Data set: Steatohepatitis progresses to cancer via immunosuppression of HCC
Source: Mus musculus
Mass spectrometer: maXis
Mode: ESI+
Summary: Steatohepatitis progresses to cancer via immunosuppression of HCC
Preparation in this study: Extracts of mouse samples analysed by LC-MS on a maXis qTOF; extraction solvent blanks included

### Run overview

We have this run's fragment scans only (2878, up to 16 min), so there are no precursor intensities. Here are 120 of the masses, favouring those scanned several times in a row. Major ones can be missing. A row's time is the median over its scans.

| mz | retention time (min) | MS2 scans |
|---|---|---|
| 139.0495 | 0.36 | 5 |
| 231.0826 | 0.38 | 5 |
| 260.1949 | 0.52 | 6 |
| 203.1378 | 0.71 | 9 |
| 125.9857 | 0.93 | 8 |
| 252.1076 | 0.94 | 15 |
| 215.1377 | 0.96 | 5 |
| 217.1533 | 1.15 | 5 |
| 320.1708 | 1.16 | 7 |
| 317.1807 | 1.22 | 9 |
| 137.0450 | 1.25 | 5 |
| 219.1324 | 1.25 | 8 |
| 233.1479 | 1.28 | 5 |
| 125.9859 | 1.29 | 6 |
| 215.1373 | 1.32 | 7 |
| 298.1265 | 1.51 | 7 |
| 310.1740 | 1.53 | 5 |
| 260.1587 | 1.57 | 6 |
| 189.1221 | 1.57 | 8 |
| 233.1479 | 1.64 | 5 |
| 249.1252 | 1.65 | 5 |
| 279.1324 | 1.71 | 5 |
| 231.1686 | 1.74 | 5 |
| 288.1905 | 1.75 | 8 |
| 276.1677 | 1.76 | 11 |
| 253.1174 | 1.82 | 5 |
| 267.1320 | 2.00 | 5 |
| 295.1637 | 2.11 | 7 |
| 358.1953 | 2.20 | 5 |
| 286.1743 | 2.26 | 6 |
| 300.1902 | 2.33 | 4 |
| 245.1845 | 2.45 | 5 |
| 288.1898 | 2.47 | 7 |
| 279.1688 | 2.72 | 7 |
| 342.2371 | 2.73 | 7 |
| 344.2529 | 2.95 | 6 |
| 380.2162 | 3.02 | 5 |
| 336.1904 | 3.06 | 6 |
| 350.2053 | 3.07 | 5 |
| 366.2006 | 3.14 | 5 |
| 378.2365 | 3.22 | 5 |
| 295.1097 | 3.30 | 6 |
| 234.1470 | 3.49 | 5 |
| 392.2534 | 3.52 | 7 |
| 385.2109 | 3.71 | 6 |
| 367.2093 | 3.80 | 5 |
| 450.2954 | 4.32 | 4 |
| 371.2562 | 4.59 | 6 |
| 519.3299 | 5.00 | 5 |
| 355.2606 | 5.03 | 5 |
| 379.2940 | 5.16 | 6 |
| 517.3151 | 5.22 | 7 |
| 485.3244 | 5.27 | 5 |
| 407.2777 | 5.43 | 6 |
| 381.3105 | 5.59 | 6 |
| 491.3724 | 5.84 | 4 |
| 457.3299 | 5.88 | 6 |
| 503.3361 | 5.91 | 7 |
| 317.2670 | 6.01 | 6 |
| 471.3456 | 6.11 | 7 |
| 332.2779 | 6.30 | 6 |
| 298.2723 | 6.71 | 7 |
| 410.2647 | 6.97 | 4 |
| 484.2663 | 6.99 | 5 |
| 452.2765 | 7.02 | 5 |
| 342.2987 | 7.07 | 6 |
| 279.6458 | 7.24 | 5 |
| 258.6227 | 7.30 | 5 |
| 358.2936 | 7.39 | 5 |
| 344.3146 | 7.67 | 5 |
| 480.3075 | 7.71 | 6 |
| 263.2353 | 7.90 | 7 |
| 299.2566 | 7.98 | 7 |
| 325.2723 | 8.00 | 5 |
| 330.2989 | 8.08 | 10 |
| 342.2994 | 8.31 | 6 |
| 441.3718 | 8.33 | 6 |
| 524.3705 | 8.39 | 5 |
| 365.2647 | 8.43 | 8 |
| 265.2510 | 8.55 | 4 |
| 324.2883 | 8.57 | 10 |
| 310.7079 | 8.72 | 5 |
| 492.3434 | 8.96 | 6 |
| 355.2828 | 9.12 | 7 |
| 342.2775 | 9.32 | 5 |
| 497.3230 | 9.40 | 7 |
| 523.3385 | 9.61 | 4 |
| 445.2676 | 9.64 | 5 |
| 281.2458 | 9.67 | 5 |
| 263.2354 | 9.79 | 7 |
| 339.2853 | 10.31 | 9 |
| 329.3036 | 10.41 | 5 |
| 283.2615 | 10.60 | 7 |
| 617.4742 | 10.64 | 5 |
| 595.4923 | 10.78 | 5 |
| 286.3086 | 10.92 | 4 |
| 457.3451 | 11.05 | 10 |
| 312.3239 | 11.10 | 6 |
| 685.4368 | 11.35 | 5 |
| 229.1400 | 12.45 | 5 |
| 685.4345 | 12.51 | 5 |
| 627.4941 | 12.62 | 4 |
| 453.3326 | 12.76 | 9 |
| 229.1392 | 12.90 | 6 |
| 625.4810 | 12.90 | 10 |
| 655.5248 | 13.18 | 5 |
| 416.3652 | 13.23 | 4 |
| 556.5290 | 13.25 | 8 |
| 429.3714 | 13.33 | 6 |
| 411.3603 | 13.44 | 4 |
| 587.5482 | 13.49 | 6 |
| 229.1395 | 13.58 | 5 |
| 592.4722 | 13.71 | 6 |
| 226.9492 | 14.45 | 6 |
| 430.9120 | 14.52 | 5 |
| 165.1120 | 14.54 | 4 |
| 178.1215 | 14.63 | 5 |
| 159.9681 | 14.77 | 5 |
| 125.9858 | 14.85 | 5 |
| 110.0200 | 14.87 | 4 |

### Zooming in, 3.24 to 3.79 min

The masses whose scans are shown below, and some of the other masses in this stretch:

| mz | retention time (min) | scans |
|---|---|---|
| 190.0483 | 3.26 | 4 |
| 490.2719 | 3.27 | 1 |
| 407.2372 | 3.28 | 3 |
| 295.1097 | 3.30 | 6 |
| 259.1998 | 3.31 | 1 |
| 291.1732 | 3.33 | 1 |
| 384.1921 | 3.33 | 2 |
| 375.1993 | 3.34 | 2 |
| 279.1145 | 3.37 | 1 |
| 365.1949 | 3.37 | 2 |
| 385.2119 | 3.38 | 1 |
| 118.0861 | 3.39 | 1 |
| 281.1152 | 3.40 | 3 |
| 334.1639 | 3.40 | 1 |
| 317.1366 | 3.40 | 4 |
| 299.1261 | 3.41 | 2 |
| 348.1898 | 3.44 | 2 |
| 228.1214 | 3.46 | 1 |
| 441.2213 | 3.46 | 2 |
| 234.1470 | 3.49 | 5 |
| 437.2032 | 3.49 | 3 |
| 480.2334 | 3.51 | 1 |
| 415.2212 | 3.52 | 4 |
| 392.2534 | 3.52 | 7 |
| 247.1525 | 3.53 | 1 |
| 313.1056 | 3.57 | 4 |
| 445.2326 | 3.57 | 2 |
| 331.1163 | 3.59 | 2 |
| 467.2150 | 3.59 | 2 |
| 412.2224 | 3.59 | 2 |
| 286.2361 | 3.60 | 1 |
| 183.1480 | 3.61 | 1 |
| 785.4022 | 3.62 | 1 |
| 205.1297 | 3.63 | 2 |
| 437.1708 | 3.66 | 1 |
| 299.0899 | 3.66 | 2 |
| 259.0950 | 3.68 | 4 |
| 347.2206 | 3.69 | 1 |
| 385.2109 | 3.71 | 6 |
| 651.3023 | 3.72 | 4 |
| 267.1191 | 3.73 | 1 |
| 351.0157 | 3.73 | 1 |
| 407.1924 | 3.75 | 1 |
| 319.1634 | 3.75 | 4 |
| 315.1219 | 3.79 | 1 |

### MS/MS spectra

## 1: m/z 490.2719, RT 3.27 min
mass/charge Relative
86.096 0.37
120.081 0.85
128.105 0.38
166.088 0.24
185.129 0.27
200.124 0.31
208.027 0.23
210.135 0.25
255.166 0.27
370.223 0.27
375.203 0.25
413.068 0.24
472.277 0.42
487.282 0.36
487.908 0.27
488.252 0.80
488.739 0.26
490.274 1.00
Small ions: 120.081 C8H10N+, 86.096 C5H12N+. Possible markers: 120.081 (phenylalanine immonium), 86.096 (leucine or isoleucine immonium).

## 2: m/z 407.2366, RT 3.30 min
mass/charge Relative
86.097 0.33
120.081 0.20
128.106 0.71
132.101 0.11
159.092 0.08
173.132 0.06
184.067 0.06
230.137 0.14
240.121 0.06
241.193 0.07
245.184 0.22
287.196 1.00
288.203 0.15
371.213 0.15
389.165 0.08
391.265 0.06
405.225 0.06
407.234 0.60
Tentative composition C18H35N2O8+.
Peak assignments:
  86.097: C5H12N+
  120.081: C8H10N+
  128.106: C7H14NO+
  132.101: C6H14NO2+
  159.092: C10H11N2+
  173.132: C13H17+
  230.137: C11H20NO4+
  245.184: C12H25N2O3+
  287.196: C14H27N2O4+
  371.213: C18H31N2O6+ (loss of 2 H2O)
  407.234: precursor

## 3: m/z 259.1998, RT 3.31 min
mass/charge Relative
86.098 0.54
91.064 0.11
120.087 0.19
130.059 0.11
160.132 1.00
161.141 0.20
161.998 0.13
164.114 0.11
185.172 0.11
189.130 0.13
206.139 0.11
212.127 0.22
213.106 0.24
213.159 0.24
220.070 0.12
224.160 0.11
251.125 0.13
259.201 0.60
Tentative composition C13H27N2O3+. This scan alone may not settle the call.

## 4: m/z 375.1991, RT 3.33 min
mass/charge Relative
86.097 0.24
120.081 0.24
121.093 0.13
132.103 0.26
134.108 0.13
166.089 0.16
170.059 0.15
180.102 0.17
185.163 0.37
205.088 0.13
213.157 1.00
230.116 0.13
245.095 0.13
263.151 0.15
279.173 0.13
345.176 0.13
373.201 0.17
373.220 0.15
Tentative composition C19H27N4O4+. This scan alone may not settle the call.
Peak assignments:
  120.081: C8H10N+
  132.103: C6H14NO2+
  170.059: C11H8NO+
  180.102: C10H14NO2+
  185.163: C10H21N2O+
  213.157: C11H21N2O2+
  230.116: C14H16NO2+
Structure candidates for C19H26N4O4 [M+H]+, most likely first:
  CCC(C)C(NC(=O)CNC(=O)C(N)Cc1c[nH]c2ccccc12)C(=O)O, p=0.09
  CC(C)CC(NC(=O)C(Cc1c[nH]c2ccccc12)NC(=O)CN)C(=O)O, p=0.07
  CCC(C)C(NC(=O)C(Cc1c[nH]c2ccccc12)NC(=O)CN)C(=O)O, p=0.06
  CC(C)CC(NC(=O)CNC(=O)C(N)Cc1c[nH]c2ccccc12)C(=O)O, p=0.04
  CCC(C)C(NC(=O)C(N)Cc1c[nH]c2ccccc12)C(=O)NCC(=O)O, p=0.03
  other, p=0.71

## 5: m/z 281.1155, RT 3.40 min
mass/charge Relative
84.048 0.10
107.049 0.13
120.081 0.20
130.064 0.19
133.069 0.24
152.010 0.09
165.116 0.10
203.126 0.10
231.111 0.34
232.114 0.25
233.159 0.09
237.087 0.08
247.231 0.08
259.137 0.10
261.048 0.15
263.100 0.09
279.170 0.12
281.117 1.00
Unknown.

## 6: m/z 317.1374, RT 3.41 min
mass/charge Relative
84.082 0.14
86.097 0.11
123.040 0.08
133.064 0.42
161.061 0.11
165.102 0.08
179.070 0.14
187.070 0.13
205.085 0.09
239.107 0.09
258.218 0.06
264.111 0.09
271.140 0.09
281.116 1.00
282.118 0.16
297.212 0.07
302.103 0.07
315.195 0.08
Losses from the precursor: 2 H2O to 281.116. Small ions: 86.097 C5H12N+.

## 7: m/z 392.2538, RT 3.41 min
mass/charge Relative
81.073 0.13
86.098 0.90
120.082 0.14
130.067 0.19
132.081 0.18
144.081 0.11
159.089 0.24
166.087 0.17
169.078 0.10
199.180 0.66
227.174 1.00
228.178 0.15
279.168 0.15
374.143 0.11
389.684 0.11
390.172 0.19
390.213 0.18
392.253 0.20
Tentative composition C21H34N3O4+. This scan alone may not settle the call.
Peak assignments:
  132.081: C9H10N+
  144.081: C10H10N+
  166.087: C9H12NO2+
  199.180: C11H23N2O+
  227.174: C12H23N2O2+
  279.168: C15H23N2O3+
  392.253: precursor
Structure candidates for C21H33N3O4 [M+H]+, most likely first:
  Leu-Leu-Phe, CC(C)CC(N)C(=O)NC(CC(C)C)C(=O)NC(Cc1ccccc1)C(=O)O, p=0.09
  Ile-Phe-Ile, CCC(C)C(N)C(=O)NC(Cc1ccccc1)C(=O)NC(C(=O)O)C(C)CC, p=0.04
  Ile-Leu-Phe, CCC(C)C(N)C(=O)NC(CC(C)C)C(=O)NC(Cc1ccccc1)C(=O)O, p=0.03
  Leu-Ile-Phe, CCC(C)C(NC(=O)C(N)CC(C)C)C(=O)NC(Cc1ccccc1)C(=O)O, p=0.03
  Ile-Phe-Leu, CCC(C)C(N)C(=O)NC(Cc1ccccc1)C(=O)NC(CC(C)C)C(=O)O, p=0.03
  other, p=0.78

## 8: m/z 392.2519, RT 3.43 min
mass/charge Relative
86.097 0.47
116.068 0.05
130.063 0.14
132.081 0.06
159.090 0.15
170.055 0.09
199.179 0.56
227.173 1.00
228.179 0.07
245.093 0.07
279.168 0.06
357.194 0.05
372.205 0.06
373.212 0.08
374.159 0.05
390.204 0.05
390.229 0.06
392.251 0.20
Tentatively Leu-Leu-Phe, CC(C)CC(N)C(=O)NC(CC(C)C)C(=O)NC(Cc1ccccc1)C(=O)O or a related isomer (C21H33N3O4, [M+H]+).
Peak assignments:
  86.097: C5H12N+
  132.081: C9H10N+
  159.090: C10H11N2+
  170.055: C6H8N3O3+
  199.179: C11H23N2O+
  227.173: C12H23N2O2+
  279.168: C15H23N2O3+
  392.251: precursor
Structure candidates for C21H33N3O4 [M+H]+, most likely first:
  Leu-Leu-Phe, CC(C)CC(N)C(=O)NC(CC(C)C)C(=O)NC(Cc1ccccc1)C(=O)O, p=0.06
  Ile-Leu-Phe, CCC(C)C(N)C(=O)NC(CC(C)C)C(=O)NC(Cc1ccccc1)C(=O)O, p=0.06
  Ile-Ile-Phe, CCC(C)C(N)C(=O)NC(C(=O)NC(Cc1ccccc1)C(=O)O)C(C)CC, p=0.04
  Leu-Ile-Phe, CCC(C)C(NC(=O)C(N)CC(C)C)C(=O)NC(Cc1ccccc1)C(=O)O, p=0.04
  other, p=0.80

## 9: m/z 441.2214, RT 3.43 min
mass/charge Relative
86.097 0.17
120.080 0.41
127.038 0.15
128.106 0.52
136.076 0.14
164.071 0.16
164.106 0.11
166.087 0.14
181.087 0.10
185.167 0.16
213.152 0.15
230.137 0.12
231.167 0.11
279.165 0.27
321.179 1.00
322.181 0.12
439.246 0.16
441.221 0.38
Small ions: 120.080 C8H10N+, 86.097 C5H12N+. Possible markers: 120.080 (phenylalanine immonium), 86.097 (leucine or isoleucine immonium).

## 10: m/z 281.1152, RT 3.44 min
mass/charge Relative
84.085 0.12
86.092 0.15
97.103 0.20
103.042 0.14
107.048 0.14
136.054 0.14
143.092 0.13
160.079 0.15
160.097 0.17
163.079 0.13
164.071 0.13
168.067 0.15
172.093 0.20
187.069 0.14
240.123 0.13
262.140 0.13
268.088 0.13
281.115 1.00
Tentative composition C18H17O3+. This scan alone may not settle the call. Some main peaks are unassigned, so the spectrum may be mixed.

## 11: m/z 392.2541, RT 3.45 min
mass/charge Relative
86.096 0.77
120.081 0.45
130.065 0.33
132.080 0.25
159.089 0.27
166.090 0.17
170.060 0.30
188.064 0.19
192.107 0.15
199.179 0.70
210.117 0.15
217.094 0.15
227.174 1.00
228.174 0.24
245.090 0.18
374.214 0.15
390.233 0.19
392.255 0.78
Tentatively Phe-Leu-Leu, CC(C)CC(NC(=O)C(CC(C)C)NC(=O)C(N)Cc1ccccc1)C(=O)O or a related isomer (C21H33N3O4, [M+H]+). Likely class: Polypeptides. This scan alone may not settle the call.
Peak assignments:
  86.096: C5H12N+
  120.081: C8H10N+
  130.065: C9H8N+
  132.080: C9H10N+
  170.060: C11H8NO+
  188.064: C6H10N3O4+
  199.179: C11H23N2O+
  227.174: C12H23N2O2+
  228.174: C16H22N+
  392.255: precursor
Structure candidates for C21H33N3O4 [M+H]+, most likely first:
  Phe-Leu-Leu, CC(C)CC(NC(=O)C(CC(C)C)NC(=O)C(N)Cc1ccccc1)C(=O)O, p=0.19
  Phe-Ile-Leu, CCC(C)C(NC(=O)C(N)Cc1ccccc1)C(=O)NC(CC(C)C)C(=O)O, p=0.12
  Phe-Leu-Ile, CCC(C)C(NC(=O)C(CC(C)C)NC(=O)C(N)Cc1ccccc1)C(=O)O, p=0.06
  Phe-Ile-Ile, CCC(C)C(NC(=O)C(NC(=O)C(N)Cc1ccccc1)C(C)CC)C(=O)O, p=0.04
  other, p=0.59

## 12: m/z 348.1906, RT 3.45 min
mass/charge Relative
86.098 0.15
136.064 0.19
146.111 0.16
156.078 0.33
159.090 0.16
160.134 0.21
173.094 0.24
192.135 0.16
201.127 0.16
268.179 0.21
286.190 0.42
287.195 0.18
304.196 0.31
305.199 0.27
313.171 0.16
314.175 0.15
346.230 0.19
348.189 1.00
Tentative composition C18H26N3O4+. Another ion of the same compound would help confirm this.

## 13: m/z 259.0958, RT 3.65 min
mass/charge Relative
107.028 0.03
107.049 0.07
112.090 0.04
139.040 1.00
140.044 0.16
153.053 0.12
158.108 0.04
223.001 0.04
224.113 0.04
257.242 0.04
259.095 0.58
Tentative composition C15H15O4+. This scan alone may not settle the call.
Peak assignments:
  107.049: C7H7O+
  139.040: C7H7O3+
  153.053: C8H9O3+
  259.095: precursor

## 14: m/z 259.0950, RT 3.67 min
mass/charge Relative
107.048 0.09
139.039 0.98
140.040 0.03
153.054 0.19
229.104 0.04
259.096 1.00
Tentative composition C15H15O4+. This scan alone may not settle the call.
Peak assignments:
  107.048: C7H7O+
  139.039: C7H7O3+
  153.054: C8H9O3+
  259.096: precursor

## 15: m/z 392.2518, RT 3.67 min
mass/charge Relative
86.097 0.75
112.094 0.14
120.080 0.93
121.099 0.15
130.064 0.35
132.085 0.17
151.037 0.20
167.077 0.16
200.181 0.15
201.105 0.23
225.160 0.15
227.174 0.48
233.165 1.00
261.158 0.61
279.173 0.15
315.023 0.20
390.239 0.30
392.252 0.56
Ion formula C21H34N3O4+; adduct and structure open.
Peak assignments:
  86.097: C5H12N+
  120.080: C8H10N+
  130.064: C9H8N+
  225.160: C12H21N2O2+
  227.174: C12H23N2O2+
  233.165: C14H21N2O+
  261.158: C15H21N2O2+
  279.173: C20H23O+
  392.252: precursor
Structure candidates for C21H33N3O4 [M+H]+, most likely first:
  Ile-Phe-Leu, CCC(C)C(N)C(=O)NC(Cc1ccccc1)C(=O)NC(CC(C)C)C(=O)O, p=0.05
  Leu-Phe-Leu, CC(C)CC(N)C(=O)NC(Cc1ccccc1)C(=O)NC(CC(C)C)C(=O)O, p=0.04
  Leu-Phe-Ile, CCC(C)C(NC(=O)C(Cc1ccccc1)NC(=O)C(N)CC(C)C)C(=O)O, p=0.04
  Ile-Phe-Ile, CCC(C)C(N)C(=O)NC(Cc1ccccc1)C(=O)NC(C(=O)O)C(C)CC, p=0.04
  Phe-Ile-Leu, CCC(C)C(NC(=O)C(N)Cc1ccccc1)C(=O)NC(CC(C)C)C(=O)O, p=0.03
  other, p=0.80

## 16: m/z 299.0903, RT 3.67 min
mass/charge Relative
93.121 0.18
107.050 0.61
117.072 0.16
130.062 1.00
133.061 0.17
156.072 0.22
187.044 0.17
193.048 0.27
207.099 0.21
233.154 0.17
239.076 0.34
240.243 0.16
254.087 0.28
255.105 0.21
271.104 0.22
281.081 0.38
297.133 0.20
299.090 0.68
Tentative composition C17H15O5+.

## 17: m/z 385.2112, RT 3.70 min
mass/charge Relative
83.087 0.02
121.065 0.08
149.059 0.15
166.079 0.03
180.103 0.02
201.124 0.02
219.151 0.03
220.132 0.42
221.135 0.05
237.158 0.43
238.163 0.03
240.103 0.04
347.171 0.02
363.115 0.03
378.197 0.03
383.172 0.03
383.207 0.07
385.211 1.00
Tentative composition C22H29N2O4+. This scan alone may not settle the call.
Peak assignments:
  121.065: C8H9O+
  149.059: C9H9O2+
  220.132: C13H18NO2+
  237.158: C13H21N2O2+
  385.211: precursor

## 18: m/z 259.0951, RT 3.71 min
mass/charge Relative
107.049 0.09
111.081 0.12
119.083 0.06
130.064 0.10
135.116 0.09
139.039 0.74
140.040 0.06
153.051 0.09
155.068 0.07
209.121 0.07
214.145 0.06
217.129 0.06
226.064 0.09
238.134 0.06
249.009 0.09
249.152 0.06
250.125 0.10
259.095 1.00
Tentative composition C15H15O4+.
Peak assignments:
  107.049: C7H7O+
  111.081: C7H11O+
  139.039: C7H7O3+
  155.068: C8H11O3+
  259.095: precursor

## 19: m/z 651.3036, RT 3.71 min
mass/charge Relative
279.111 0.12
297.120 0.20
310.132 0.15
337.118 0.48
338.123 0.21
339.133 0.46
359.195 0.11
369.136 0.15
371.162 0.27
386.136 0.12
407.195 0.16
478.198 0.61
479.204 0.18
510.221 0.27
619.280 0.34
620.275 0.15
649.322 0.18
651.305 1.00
C34H43N4O9+; most likely C34H42N4O9 as [M+H]+. No structure assigned.
Peak assignments:
  279.111: C17H15N2O2+
  310.132: C21H16N3+
  339.133: C19H19N2O4+
  369.136: C15H21N4O7+
  371.162: C25H23O3+
  407.195: C24H27N2O4+
  651.305: precursor
Structure candidates for C34H42N4O9 [M+H]+, most likely first:
  COC(=O)C1C(=O)c2c([nH]c(CC3NC(=O)C(C)=C3CCO)c2C)C1c1[nH]c(CC2NC(=O)C(CCO)=C2C)c(C)c1CCC(=O)O (in silico), p=0.17
  other, p=0.83

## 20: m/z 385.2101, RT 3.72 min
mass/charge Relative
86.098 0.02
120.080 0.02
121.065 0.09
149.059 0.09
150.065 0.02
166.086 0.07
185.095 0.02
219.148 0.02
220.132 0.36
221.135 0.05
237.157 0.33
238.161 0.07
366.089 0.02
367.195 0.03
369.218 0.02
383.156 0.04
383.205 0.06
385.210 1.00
Ion formula C22H29N2O4+; adduct and structure open.
Peak assignments:
  120.080: C8H10N+
  121.065: C8H9O+
  149.059: C9H9O2+
  166.086: C9H12NO2+
  185.095: C13H13O+
  219.148: C13H19N2O+
  220.132: C13H18NO2+
  237.157: C13H21N2O2+
  385.210: precursor

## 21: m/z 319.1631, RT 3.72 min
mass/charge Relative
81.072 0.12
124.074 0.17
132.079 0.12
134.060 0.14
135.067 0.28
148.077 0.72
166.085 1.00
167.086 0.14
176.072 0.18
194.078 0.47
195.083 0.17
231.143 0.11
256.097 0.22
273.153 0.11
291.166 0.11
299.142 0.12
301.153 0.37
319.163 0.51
Tentative composition C17H23N2O4+.
Peak assignments:
  124.074: C7H10NO+
  132.079: C9H10N+
  134.060: C8H8NO+
  166.085: C9H12NO2+
  194.078: C10H12NO3+
  256.097: C15H14NO3+
  291.166: C16H23N2O3+ (loss of CO)
  301.153: C17H21N2O3+ (loss of H2O)
  319.163: precursor
Structure candidates for C17H22N2O4 [M+H]+, most likely first:
  CCc1c(Cc2[nH]c(C(=O)O)c(C)c2CC)[nH]c(C(=O)O)c1C, p=0.14
  other, p=0.86

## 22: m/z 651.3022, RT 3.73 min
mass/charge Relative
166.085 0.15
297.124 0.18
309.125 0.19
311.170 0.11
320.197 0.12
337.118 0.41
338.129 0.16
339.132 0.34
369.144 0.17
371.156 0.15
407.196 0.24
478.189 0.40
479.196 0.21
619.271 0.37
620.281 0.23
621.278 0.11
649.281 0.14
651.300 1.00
C34H43N4O9+; most likely C34H42N4O9 as [M+H]+. No structure assigned. This scan alone may not settle the call.
Peak assignments:
  166.085: C9H12NO2+
  338.129: C22H16N3O+
  339.132: C19H19N2O4+
  479.196: C23H31N2O9+
  619.271: C33H39N4O8+ (loss of CH4O)
  651.300: precursor
Structure candidates for C34H42N4O9 [M+H]+, most likely first:
  COC(=O)C1C(=O)c2c([nH]c(CC3NC(=O)C(C)=C3CCO)c2C)C1c1[nH]c(CC2NC(=O)C(CCO)=C2C)c(C)c1CCC(=O)O (in silico), p=0.14
  other, p=0.86

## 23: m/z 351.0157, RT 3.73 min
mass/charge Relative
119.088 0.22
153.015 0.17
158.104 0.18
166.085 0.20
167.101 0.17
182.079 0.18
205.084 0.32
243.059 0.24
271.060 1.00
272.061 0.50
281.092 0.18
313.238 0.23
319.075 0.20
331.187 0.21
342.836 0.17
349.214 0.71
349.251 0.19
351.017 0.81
Tentative composition C15H11O8S+. Some main peaks are unassigned, so the spectrum may be mixed.

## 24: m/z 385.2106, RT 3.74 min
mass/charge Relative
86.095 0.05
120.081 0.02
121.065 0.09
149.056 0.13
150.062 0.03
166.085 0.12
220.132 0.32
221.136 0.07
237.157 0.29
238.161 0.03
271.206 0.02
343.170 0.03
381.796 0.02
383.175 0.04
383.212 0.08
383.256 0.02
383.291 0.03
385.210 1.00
Tentative composition C22H29N2O4+.
Peak assignments:
  86.095: C5H12N+
  120.081: C8H10N+
  121.065: C8H9O+
  166.085: C9H12NO2+
  220.132: C13H18NO2+
  237.157: C13H21N2O2+
  271.206: C19H27O+
  385.210: precursor

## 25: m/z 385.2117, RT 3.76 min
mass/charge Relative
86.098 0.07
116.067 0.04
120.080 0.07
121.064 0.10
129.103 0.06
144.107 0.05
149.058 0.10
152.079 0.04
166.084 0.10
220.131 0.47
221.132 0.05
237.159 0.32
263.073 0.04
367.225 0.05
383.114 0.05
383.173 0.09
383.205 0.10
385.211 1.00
Tentative composition C22H29N2O4+.
Peak assignments:
  120.080: C8H10N+
  121.064: C8H9O+
  129.103: C6H13N2O+
  149.058: C9H9O2+
  220.131: C13H18NO2+
  221.132: C17H17+
  237.159: C13H21N2O2+
  385.211: precursor

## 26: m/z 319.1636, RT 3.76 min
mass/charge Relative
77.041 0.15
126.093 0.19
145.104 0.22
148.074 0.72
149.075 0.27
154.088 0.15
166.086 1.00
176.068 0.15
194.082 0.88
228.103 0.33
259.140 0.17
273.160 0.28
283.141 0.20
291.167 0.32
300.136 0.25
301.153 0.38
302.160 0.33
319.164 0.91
C17H23N2O4+; most likely C17H22N2O4 as [M+H]+. No structure assigned.
Peak assignments:
  148.074: C9H10NO+
  166.086: C9H12NO2+
  176.068: C10H10NO2+
  228.103: C14H14NO2+ (loss of C3H9NO2)
  273.160: C16H21N2O2+ (loss of CH2O2)
  283.141: C17H19N2O2+ (loss of 2 H2O)
  291.167: C16H23N2O3+ (loss of CO)
  301.153: C17H21N2O3+ (loss of H2O)
Structure candidates for C17H22N2O4 [M+H]+, most likely first:
  CCc1c(Cc2[nH]c(C(=O)O)c(C)c2CC)[nH]c(C(=O)O)c1C, p=0.18
  other, p=0.82

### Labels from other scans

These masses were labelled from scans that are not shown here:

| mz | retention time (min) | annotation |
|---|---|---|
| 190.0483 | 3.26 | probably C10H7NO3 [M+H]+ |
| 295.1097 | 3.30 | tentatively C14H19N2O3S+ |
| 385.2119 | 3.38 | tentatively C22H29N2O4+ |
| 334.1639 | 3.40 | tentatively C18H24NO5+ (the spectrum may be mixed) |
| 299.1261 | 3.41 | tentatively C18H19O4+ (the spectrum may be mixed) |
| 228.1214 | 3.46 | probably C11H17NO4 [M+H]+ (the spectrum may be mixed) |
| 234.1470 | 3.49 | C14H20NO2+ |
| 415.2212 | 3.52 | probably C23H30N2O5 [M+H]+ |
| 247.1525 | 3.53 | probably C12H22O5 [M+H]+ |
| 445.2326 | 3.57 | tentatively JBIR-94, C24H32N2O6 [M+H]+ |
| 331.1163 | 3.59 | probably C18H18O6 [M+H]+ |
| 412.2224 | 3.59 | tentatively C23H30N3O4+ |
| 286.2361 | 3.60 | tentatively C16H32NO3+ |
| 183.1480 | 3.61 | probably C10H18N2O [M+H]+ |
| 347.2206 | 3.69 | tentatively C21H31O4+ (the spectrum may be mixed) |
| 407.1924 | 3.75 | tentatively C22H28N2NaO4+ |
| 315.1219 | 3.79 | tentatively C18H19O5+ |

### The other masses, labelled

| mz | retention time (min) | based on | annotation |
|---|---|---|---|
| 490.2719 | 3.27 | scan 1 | unknown |
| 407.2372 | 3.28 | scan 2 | tentatively C18H35N2O8+ |
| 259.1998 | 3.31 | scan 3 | tentatively C13H27N2O3+ |
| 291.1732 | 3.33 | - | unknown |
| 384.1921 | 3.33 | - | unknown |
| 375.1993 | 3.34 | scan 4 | tentatively C19H27N4O4+ |
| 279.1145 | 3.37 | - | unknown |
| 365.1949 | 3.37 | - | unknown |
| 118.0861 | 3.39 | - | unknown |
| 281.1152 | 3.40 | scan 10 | tentatively C18H17O3+ (the spectrum may be mixed) |
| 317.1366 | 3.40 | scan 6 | unknown |
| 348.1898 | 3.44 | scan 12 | tentatively C18H26N3O4+ |
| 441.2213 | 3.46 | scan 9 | unknown |
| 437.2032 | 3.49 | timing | probably [M+Na]+ of the molecule that gives 415.2212 (C23H30N2O5) |
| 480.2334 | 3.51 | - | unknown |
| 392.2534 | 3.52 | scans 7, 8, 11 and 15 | tentatively Leu-Leu-Phe or an isomer, C21H33N3O4 [M+H]+ |
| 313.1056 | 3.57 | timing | probably [M+H-H2O]+ of the molecule that gives 331.1163 (C18H18O6) |
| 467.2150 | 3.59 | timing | probably [M+Na]+ of the molecule that gives 445.2326 (tentatively JBIR-94) |
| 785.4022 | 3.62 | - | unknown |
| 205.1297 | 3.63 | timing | probably [M+Na]+ of the molecule that gives 183.1480 (C10H18N2O) |
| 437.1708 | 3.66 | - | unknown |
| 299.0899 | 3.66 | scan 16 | tentatively C17H15O5+ |
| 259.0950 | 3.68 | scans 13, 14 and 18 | tentatively C15H15O4+ |
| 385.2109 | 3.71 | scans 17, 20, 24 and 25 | tentatively C22H29N2O4+ |
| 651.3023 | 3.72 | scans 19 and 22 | probably C34H42N4O9 [M+H]+ |
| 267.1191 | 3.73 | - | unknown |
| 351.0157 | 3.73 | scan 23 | tentatively C15H11O8S+ (the spectrum may be mixed) |
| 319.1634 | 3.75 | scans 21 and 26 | probably C17H22N2O4 [M+H]+ |

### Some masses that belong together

- At 3.52 min, 2 masses probably come from one molecule, C23H30N2O5: 415.2212 [M+H]+ and 437.2032 [M+Na]+.
- At 3.57 min, 2 masses probably come from one molecule, tentatively JBIR-94 (C24H32N2O6): 445.2326 [M+H]+ and 467.2150 [M+Na]+.
- At 3.59 min, 2 masses probably come from one molecule, C18H18O6: 331.1163 [M+H]+ and 313.1056 [M+H-H2O]+.
- At 3.61 min, 2 masses probably come from one molecule, C10H18N2O: 183.1480 [M+H]+ and 205.1297 [M+Na]+.